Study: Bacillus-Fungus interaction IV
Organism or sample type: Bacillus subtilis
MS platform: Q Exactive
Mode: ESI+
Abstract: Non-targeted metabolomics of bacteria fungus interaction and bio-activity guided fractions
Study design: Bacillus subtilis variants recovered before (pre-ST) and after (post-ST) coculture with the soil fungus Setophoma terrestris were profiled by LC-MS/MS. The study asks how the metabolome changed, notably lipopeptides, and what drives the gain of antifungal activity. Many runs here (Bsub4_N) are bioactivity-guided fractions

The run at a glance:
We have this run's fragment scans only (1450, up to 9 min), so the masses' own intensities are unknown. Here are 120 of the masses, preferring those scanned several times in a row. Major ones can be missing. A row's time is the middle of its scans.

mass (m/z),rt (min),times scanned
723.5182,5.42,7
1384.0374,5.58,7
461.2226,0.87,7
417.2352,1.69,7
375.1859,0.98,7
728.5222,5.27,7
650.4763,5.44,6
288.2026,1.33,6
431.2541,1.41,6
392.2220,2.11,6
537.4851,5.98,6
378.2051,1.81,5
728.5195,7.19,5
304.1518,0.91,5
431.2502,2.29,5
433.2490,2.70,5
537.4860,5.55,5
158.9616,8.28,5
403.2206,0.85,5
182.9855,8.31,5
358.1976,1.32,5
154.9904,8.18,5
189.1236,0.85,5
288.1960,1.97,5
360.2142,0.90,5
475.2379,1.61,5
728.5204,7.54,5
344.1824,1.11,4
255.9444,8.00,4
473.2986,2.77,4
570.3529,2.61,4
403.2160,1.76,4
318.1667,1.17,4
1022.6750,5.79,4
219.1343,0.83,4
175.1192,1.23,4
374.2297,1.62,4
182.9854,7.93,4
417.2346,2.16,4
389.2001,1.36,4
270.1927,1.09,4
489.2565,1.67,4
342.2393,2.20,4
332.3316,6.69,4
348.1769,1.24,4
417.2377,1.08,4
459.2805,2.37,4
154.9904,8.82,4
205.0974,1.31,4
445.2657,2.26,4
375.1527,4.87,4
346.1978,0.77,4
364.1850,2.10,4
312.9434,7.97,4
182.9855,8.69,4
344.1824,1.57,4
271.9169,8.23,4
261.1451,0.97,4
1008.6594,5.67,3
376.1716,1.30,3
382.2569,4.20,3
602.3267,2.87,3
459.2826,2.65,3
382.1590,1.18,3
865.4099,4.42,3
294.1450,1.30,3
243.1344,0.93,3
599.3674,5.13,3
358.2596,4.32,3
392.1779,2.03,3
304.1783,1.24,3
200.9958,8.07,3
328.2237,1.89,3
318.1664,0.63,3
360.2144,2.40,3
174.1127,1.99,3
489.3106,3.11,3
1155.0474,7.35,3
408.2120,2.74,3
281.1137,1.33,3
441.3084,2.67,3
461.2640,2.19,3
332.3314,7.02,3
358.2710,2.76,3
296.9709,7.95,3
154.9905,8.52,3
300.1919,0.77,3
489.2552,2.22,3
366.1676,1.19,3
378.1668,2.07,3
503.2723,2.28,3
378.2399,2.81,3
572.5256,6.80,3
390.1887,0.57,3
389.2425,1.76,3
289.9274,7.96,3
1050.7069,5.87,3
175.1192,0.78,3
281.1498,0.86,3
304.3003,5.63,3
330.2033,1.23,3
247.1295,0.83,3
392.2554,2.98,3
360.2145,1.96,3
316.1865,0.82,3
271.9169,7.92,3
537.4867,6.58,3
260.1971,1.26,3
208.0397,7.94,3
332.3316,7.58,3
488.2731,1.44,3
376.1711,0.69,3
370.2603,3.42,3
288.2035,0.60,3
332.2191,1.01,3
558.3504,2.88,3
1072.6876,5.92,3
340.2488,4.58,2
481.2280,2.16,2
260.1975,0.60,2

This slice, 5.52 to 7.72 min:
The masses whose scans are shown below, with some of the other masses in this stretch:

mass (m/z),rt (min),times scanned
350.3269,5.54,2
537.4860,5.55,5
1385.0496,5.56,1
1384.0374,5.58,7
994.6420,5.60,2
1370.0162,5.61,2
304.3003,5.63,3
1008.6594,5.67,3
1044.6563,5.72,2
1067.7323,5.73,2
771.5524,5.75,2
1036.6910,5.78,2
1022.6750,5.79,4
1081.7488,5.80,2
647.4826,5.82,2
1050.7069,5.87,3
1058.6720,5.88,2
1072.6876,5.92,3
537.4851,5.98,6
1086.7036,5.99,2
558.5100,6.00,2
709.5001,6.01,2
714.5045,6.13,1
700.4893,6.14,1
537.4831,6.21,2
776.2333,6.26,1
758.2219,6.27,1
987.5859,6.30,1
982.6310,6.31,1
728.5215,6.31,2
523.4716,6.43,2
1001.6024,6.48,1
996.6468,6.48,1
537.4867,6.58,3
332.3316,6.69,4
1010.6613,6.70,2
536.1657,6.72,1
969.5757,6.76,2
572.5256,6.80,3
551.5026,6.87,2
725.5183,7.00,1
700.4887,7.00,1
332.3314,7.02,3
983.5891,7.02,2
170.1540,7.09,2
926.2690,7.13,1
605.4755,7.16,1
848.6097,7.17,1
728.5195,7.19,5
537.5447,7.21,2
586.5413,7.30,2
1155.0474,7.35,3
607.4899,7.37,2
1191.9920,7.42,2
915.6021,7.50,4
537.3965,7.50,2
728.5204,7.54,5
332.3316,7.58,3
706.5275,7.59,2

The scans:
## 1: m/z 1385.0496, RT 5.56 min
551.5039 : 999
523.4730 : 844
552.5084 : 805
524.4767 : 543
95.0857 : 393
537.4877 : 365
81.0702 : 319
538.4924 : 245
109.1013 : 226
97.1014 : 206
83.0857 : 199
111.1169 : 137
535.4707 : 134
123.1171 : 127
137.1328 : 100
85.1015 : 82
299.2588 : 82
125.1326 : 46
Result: Fragments with one fitting formula: 137.1328 C10H17+, 123.1171 C9H15+, 111.1169 C8H15+, 109.1013 C8H13+, 97.1014 C7H13+, 95.0857 C7H11+, 85.1015 C6H13+, 83.0857 C6H11+, 81.0702 C6H9+.

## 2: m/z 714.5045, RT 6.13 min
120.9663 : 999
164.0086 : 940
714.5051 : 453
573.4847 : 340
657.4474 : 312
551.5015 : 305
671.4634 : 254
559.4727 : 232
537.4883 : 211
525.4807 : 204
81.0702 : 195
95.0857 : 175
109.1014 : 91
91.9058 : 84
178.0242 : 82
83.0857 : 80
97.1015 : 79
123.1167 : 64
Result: Composition C37H74NNaO8P+; not identified further. (p = 0.97). Likely class: Glycerophospholipids.
Fragment ions: 81.0702 C6H9+; 83.0857 C6H11+; 95.0857 C7H11+; 97.1015 C7H13+; 109.1014 C8H13+; 123.1167 C9H15+; 164.0086 C2H8NNaO4P+; 178.0242 C3H10NNaO4P+; 573.4847 C35H66NaO4+ (loss of C2H8NO4P); 657.4474 C34H67NaO8P+ (loss of C3H7N); 671.4634 C35H69NaO8P+ (loss of C2H5N); 714.5051 C37H74NNaO8P+ precursor

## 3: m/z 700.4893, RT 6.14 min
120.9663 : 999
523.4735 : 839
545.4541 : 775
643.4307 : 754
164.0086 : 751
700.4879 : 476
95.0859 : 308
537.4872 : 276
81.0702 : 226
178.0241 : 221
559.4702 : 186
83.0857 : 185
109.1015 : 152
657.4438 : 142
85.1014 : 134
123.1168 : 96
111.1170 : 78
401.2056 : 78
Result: Composition C36H72NNaO8P+; not identified further. (p = 0.97). Likely class: Glycerophospholipids.
Fragment ions: 81.0702 C6H9+; 83.0857 C6H11+; 85.1014 C6H13+; 95.0859 C7H11+; 109.1015 C8H13+; 111.1170 C8H15+; 123.1168 C9H15+; 164.0086 C2H8NNaO4P+; 178.0241 C3H10NNaO4P+; 401.2056 C18H35NaO6P+; 523.4735 C33H63O4+ (loss of C3H9NNaO4P); 545.4541 C33H62NaO4+ (loss of C3H10NO4P); 559.4702 C34H64NaO4+ (loss of C2H8NO4P); 643.4307 C33H65NaO8P+ (loss of C3H7N); 700.4879 C36H72NNaO8P+ precursor

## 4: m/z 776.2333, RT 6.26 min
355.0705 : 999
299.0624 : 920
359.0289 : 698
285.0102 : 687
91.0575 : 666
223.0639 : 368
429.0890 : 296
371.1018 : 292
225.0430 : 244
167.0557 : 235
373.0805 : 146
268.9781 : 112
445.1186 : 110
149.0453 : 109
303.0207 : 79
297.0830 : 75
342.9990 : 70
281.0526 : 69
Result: Likely siloxane background ion. (p = 0.95)

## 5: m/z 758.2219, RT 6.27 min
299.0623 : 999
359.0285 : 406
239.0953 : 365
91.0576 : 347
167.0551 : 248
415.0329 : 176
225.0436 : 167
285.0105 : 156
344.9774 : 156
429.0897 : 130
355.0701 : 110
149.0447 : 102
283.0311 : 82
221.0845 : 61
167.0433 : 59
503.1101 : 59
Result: Likely siloxane background ion. (p = 0.95)

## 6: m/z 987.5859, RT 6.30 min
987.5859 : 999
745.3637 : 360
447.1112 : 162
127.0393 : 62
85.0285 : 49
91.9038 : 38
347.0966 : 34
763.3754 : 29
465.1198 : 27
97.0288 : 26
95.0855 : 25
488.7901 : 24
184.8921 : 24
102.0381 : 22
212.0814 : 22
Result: Fragments with one fitting formula: 127.0393 C6H7O3+, 97.0288 C5H5O2+, 95.0855 C7H11+, 85.0285 C4H5O2+.

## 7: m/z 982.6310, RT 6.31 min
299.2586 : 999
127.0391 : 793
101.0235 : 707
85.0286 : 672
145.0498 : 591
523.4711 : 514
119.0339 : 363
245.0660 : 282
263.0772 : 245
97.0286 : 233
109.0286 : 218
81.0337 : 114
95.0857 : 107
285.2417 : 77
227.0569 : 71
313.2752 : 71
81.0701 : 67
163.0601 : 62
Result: Fragments with one fitting formula: 127.0391 C6H7O3+, 109.0286 C6H5O2+, 101.0235 C4H5O3+, 97.0286 C5H5O2+, 95.0857 C7H11+, 85.0286 C4H5O2+, 81.0701 C6H9+, 81.0337 C5H5O+.

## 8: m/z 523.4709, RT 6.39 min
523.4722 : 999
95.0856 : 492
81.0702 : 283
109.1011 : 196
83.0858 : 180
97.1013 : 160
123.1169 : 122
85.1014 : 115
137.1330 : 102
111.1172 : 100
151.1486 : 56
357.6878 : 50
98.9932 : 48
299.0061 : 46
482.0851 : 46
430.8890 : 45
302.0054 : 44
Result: Tentative composition C33H63O4+. (p = 0.66).
Fragment ions: 81.0702 C6H9+; 83.0858 C6H11+; 85.1014 C6H13+; 95.0856 C7H11+; 97.1013 C7H13+; 109.1011 C8H13+; 111.1172 C8H15+; 123.1169 C9H15+; 137.1330 C10H17+; 151.1486 C11H19+; 523.4722 C33H63O4+ precursor

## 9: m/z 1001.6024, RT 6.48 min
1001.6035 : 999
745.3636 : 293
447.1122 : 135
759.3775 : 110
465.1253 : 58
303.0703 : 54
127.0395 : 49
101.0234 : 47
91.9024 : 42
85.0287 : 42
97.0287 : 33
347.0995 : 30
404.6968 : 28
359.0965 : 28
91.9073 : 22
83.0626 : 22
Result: Fragments with one fitting formula: 127.0395 C6H7O3+, 101.0234 C4H5O3+, 97.0287 C5H5O2+, 85.0287 C4H5O2+.

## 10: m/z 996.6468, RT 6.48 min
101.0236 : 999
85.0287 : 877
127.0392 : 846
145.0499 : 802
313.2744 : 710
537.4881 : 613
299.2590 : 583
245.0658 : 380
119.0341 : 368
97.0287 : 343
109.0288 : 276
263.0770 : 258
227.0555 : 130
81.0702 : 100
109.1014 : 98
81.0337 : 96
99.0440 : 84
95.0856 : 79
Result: Fragments with one fitting formula: 127.0392 C6H7O3+, 109.1014 C8H13+, 109.0288 C6H5O2+, 101.0236 C4H5O3+, 97.0287 C5H5O2+, 95.0856 C7H11+, 85.0287 C4H5O2+, 81.0702 C6H9+, 81.0337 C5H5O+.

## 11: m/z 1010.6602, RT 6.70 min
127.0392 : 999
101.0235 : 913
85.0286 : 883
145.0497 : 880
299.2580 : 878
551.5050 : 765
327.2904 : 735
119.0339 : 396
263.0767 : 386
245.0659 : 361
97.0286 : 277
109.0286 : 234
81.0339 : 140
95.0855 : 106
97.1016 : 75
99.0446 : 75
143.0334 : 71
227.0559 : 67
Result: Fragments with one fitting formula: 127.0392 C6H7O3+, 109.0286 C6H5O2+, 101.0235 C4H5O3+, 99.0446 C5H7O2+, 97.1016 C7H13+, 97.0286 C5H5O2+, 95.0855 C7H11+, 85.0286 C4H5O2+, 81.0339 C5H5O+.

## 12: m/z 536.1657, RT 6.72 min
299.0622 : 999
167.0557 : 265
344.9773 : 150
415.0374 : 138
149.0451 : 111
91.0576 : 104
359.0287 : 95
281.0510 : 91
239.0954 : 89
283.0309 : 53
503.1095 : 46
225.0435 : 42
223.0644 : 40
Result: Likely siloxane background ion. (p = 0.95)

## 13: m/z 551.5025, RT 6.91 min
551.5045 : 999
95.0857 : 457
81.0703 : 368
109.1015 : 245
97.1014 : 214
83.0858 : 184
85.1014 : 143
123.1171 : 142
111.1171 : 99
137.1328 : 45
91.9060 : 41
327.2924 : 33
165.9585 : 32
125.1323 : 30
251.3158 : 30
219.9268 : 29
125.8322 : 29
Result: Tentative composition C35H67O4+. (p = 0.70). Likely class: Glycerolipids.
Fragment ions: 81.0703 C6H9+; 83.0858 C6H11+; 85.1014 C6H13+; 95.0857 C7H11+; 97.1014 C7H13+; 109.1015 C8H13+; 111.1171 C8H15+; 123.1171 C9H15+; 125.1323 C9H17+; 137.1328 C10H17+; 551.5045 C35H67O4+ precursor

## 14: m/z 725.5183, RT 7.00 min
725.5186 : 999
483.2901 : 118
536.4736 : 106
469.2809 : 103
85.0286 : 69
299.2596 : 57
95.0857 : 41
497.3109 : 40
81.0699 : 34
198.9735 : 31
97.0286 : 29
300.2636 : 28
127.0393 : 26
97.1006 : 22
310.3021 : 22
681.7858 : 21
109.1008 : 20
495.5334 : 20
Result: Tentative composition C39H74NaO10+. This scan alone may not settle the call.

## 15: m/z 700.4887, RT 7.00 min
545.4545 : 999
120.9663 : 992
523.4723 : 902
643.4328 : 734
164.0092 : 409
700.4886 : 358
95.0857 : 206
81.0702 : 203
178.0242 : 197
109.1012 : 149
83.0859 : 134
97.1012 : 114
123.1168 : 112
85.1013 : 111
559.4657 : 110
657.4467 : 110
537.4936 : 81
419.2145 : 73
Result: C36H72NNaO8P+; most likely C36H72NO8P as [M+Na]+. No structure assigned. (p = 0.97). Likely class: Glycerophospholipids.
Fragment ions: 81.0702 C6H9+; 83.0859 C6H11+; 85.1013 C6H13+; 95.0857 C7H11+; 97.1012 C7H13+; 109.1012 C8H13+; 123.1168 C9H15+; 164.0092 C2H8NNaO4P+; 178.0242 C3H10NNaO4P+; 643.4328 C33H65NaO8P+ (loss of C3H7N); 657.4467 C34H67NaO8P+ (loss of C2H5N); 700.4886 C36H72NNaO8P+ precursor

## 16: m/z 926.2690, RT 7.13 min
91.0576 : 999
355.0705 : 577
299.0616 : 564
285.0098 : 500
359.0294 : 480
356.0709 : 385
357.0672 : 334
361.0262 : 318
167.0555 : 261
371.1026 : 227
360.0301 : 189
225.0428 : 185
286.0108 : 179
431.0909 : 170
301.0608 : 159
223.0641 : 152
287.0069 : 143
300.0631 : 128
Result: Likely siloxane background ion. (p = 0.95)

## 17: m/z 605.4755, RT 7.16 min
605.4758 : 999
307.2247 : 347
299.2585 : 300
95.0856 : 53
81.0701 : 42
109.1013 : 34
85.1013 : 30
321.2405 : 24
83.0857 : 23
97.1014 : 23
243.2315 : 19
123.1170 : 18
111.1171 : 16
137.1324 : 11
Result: Tentative composition C35H66NaO6+.
Fragment ions: 81.0701 C6H9+; 83.0857 C6H11+; 85.1013 C6H13+; 95.0856 C7H11+; 97.1014 C7H13+; 109.1013 C8H13+; 111.1171 C8H15+; 123.1170 C9H15+; 243.2315 C15H31O2+; 299.2585 C18H35O3+; 307.2247 C17H32NaO3+; 321.2405 C18H34NaO3+; 605.4758 C35H66NaO6+ precursor

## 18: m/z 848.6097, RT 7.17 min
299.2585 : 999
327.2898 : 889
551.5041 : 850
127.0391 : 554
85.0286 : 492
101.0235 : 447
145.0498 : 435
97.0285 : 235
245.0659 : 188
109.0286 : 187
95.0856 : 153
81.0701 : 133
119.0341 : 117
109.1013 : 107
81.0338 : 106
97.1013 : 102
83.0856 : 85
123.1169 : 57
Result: Fragments with one fitting formula: 127.0391 C6H7O3+, 123.1169 C9H15+, 109.1013 C8H13+, 109.0286 C6H5O2+, 101.0235 C4H5O3+, 97.1013 C7H13+, 97.0285 C5H5O2+, 95.0856 C7H11+, 85.0286 C4H5O2+, 83.0856 C6H11+, 81.0701 C6H9+, 81.0338 C5H5O+.

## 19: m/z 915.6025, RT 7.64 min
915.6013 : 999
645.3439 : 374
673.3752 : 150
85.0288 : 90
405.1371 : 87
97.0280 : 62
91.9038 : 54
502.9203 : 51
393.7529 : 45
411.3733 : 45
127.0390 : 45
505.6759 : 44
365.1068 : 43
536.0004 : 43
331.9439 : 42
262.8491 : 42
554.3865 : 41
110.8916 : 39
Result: Tentative composition C47H88NaO15+. (p = 0.65).
Fragment ions: 85.0288 C4H5O2+; 97.0280 C5H5O2+; 127.0390 C6H7O3+; 405.1371 C15H26NaO11+; 645.3439 C30H54NaO13+; 673.3752 C32H58NaO13+; 915.6013 C47H88NaO15+ precursor
Chance of each structure for C47H88O15 [M+Na]+: CCC(C)CCCCCCCCCCCCC(=O)OCC(O)COC1OC(COC(=O)CCCCCCCCCCC(C)CC)C(O)C(OC2OC(CO)C(O)C(O)C2O)C1O, p=0.09; CCC(C)CCCCCCCCCCCCC(=O)OCC1OC(OCC(O)COC(=O)CCCCCCCCCCC(C)CC)C(O)C(OC2OC(CO)C(O)C(O)C2O)C1O, p=0.04; something else, p=0.87

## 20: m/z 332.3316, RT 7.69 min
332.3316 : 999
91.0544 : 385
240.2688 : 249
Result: [M]+ of C23H42N; a weak lead is Benzyl-dimethyl-tetradecylammonium, CCCCCCCCCCCCCC[N+](C)(C)Cc1ccccc1 or something close to it. (p = 0.63).
Fragment ions: 91.0544 C7H7+; 240.2688 C16H34N+ (loss of C7H8); 332.3316 C23H42N+ precursor

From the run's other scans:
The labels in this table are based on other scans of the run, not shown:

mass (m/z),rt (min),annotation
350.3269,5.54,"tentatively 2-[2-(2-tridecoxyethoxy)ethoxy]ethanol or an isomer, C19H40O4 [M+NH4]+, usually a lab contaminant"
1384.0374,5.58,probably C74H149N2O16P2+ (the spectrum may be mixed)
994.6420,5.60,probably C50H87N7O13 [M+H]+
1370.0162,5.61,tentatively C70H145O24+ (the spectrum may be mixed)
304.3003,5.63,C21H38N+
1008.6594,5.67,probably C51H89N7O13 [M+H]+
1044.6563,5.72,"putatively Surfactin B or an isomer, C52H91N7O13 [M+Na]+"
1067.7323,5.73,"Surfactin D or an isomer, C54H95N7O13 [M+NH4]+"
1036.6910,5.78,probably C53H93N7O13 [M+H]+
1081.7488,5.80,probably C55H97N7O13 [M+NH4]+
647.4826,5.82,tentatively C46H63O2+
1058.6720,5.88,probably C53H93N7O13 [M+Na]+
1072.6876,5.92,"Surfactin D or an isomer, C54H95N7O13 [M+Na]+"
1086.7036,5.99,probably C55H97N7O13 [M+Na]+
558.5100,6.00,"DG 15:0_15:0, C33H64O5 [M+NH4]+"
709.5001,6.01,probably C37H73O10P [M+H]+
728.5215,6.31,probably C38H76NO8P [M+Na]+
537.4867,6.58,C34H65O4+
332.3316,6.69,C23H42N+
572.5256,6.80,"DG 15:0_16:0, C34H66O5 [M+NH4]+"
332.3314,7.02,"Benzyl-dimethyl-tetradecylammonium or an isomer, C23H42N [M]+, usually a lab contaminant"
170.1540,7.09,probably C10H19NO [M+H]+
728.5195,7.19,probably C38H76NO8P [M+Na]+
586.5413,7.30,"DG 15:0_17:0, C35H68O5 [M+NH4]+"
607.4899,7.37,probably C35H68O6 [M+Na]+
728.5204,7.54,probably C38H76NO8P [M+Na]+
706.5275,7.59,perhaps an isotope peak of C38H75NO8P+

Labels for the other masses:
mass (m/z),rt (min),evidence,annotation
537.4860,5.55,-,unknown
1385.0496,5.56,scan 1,unknown
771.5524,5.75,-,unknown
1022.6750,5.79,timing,probably [M+H]+ of the molecule that gives 1044.6563 (putatively Surfactin B or an isomer)
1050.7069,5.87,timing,probably [M+H]+ of the molecule that gives 1072.6876 (Surfactin D or an isomer)
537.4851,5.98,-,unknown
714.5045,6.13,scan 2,C37H74NNaO8P+
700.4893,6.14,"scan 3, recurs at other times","C36H72NNaO8P+ (perhaps background, or a peak's tail)"
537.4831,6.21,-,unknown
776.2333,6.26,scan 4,probably a siloxane background ion
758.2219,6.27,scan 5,probably a siloxane background ion
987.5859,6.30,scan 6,unknown
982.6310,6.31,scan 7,unknown
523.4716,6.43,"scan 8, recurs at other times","tentatively C33H63O4+ (perhaps background, or a peak's tail)"
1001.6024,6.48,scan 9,unknown
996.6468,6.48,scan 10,unknown
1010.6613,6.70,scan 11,unknown
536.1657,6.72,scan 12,probably a siloxane background ion
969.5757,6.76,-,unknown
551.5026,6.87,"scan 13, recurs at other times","tentatively C35H67O4+ (perhaps background, or a peak's tail)"
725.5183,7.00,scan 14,tentatively C39H74NaO10+
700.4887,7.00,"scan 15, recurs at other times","probably C36H72NO8P [M+Na]+ (perhaps background, or a peak's tail)"
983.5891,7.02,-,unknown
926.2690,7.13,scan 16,probably a siloxane background ion
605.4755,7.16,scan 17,tentatively C35H66NaO6+
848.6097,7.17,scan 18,unknown
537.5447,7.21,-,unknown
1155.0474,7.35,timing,probably [2M+NH4]+ of the molecule that gives 586.5413 (DG 15:0_17:0)
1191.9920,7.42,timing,probably [2M+Na]+ of the molecule that gives 607.4899 (C35H68O6)
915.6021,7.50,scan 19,tentatively C47H88NaO15+
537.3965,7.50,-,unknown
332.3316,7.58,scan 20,"tentatively Benzyl-dimethyl-tetradecylammonium or an isomer, C23H42N [M]+, usually a lab contaminant"

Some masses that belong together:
- At 5.72 min, 2 masses probably come from one molecule, putatively Surfactin B or an isomer (C52H91N7O13): 1044.6563 [M+Na]+ and 1022.6750 [M+H]+.
- At 5.92 min, 2 masses probably come from one molecule, Surfactin D or an isomer (C54H95N7O13): 1072.6876 [M+Na]+ and 1050.7069 [M+H]+.
- At 7.30 min, 2 masses probably come from one molecule, DG 15:0_17:0 (C35H68O5): 586.5413 [M+NH4]+ and 1155.0474 [2M+NH4]+.
- At 7.37 min, 2 masses probably come from one molecule, C35H68O6: 607.4899 [M+Na]+ and 1191.9920 [2M+Na]+.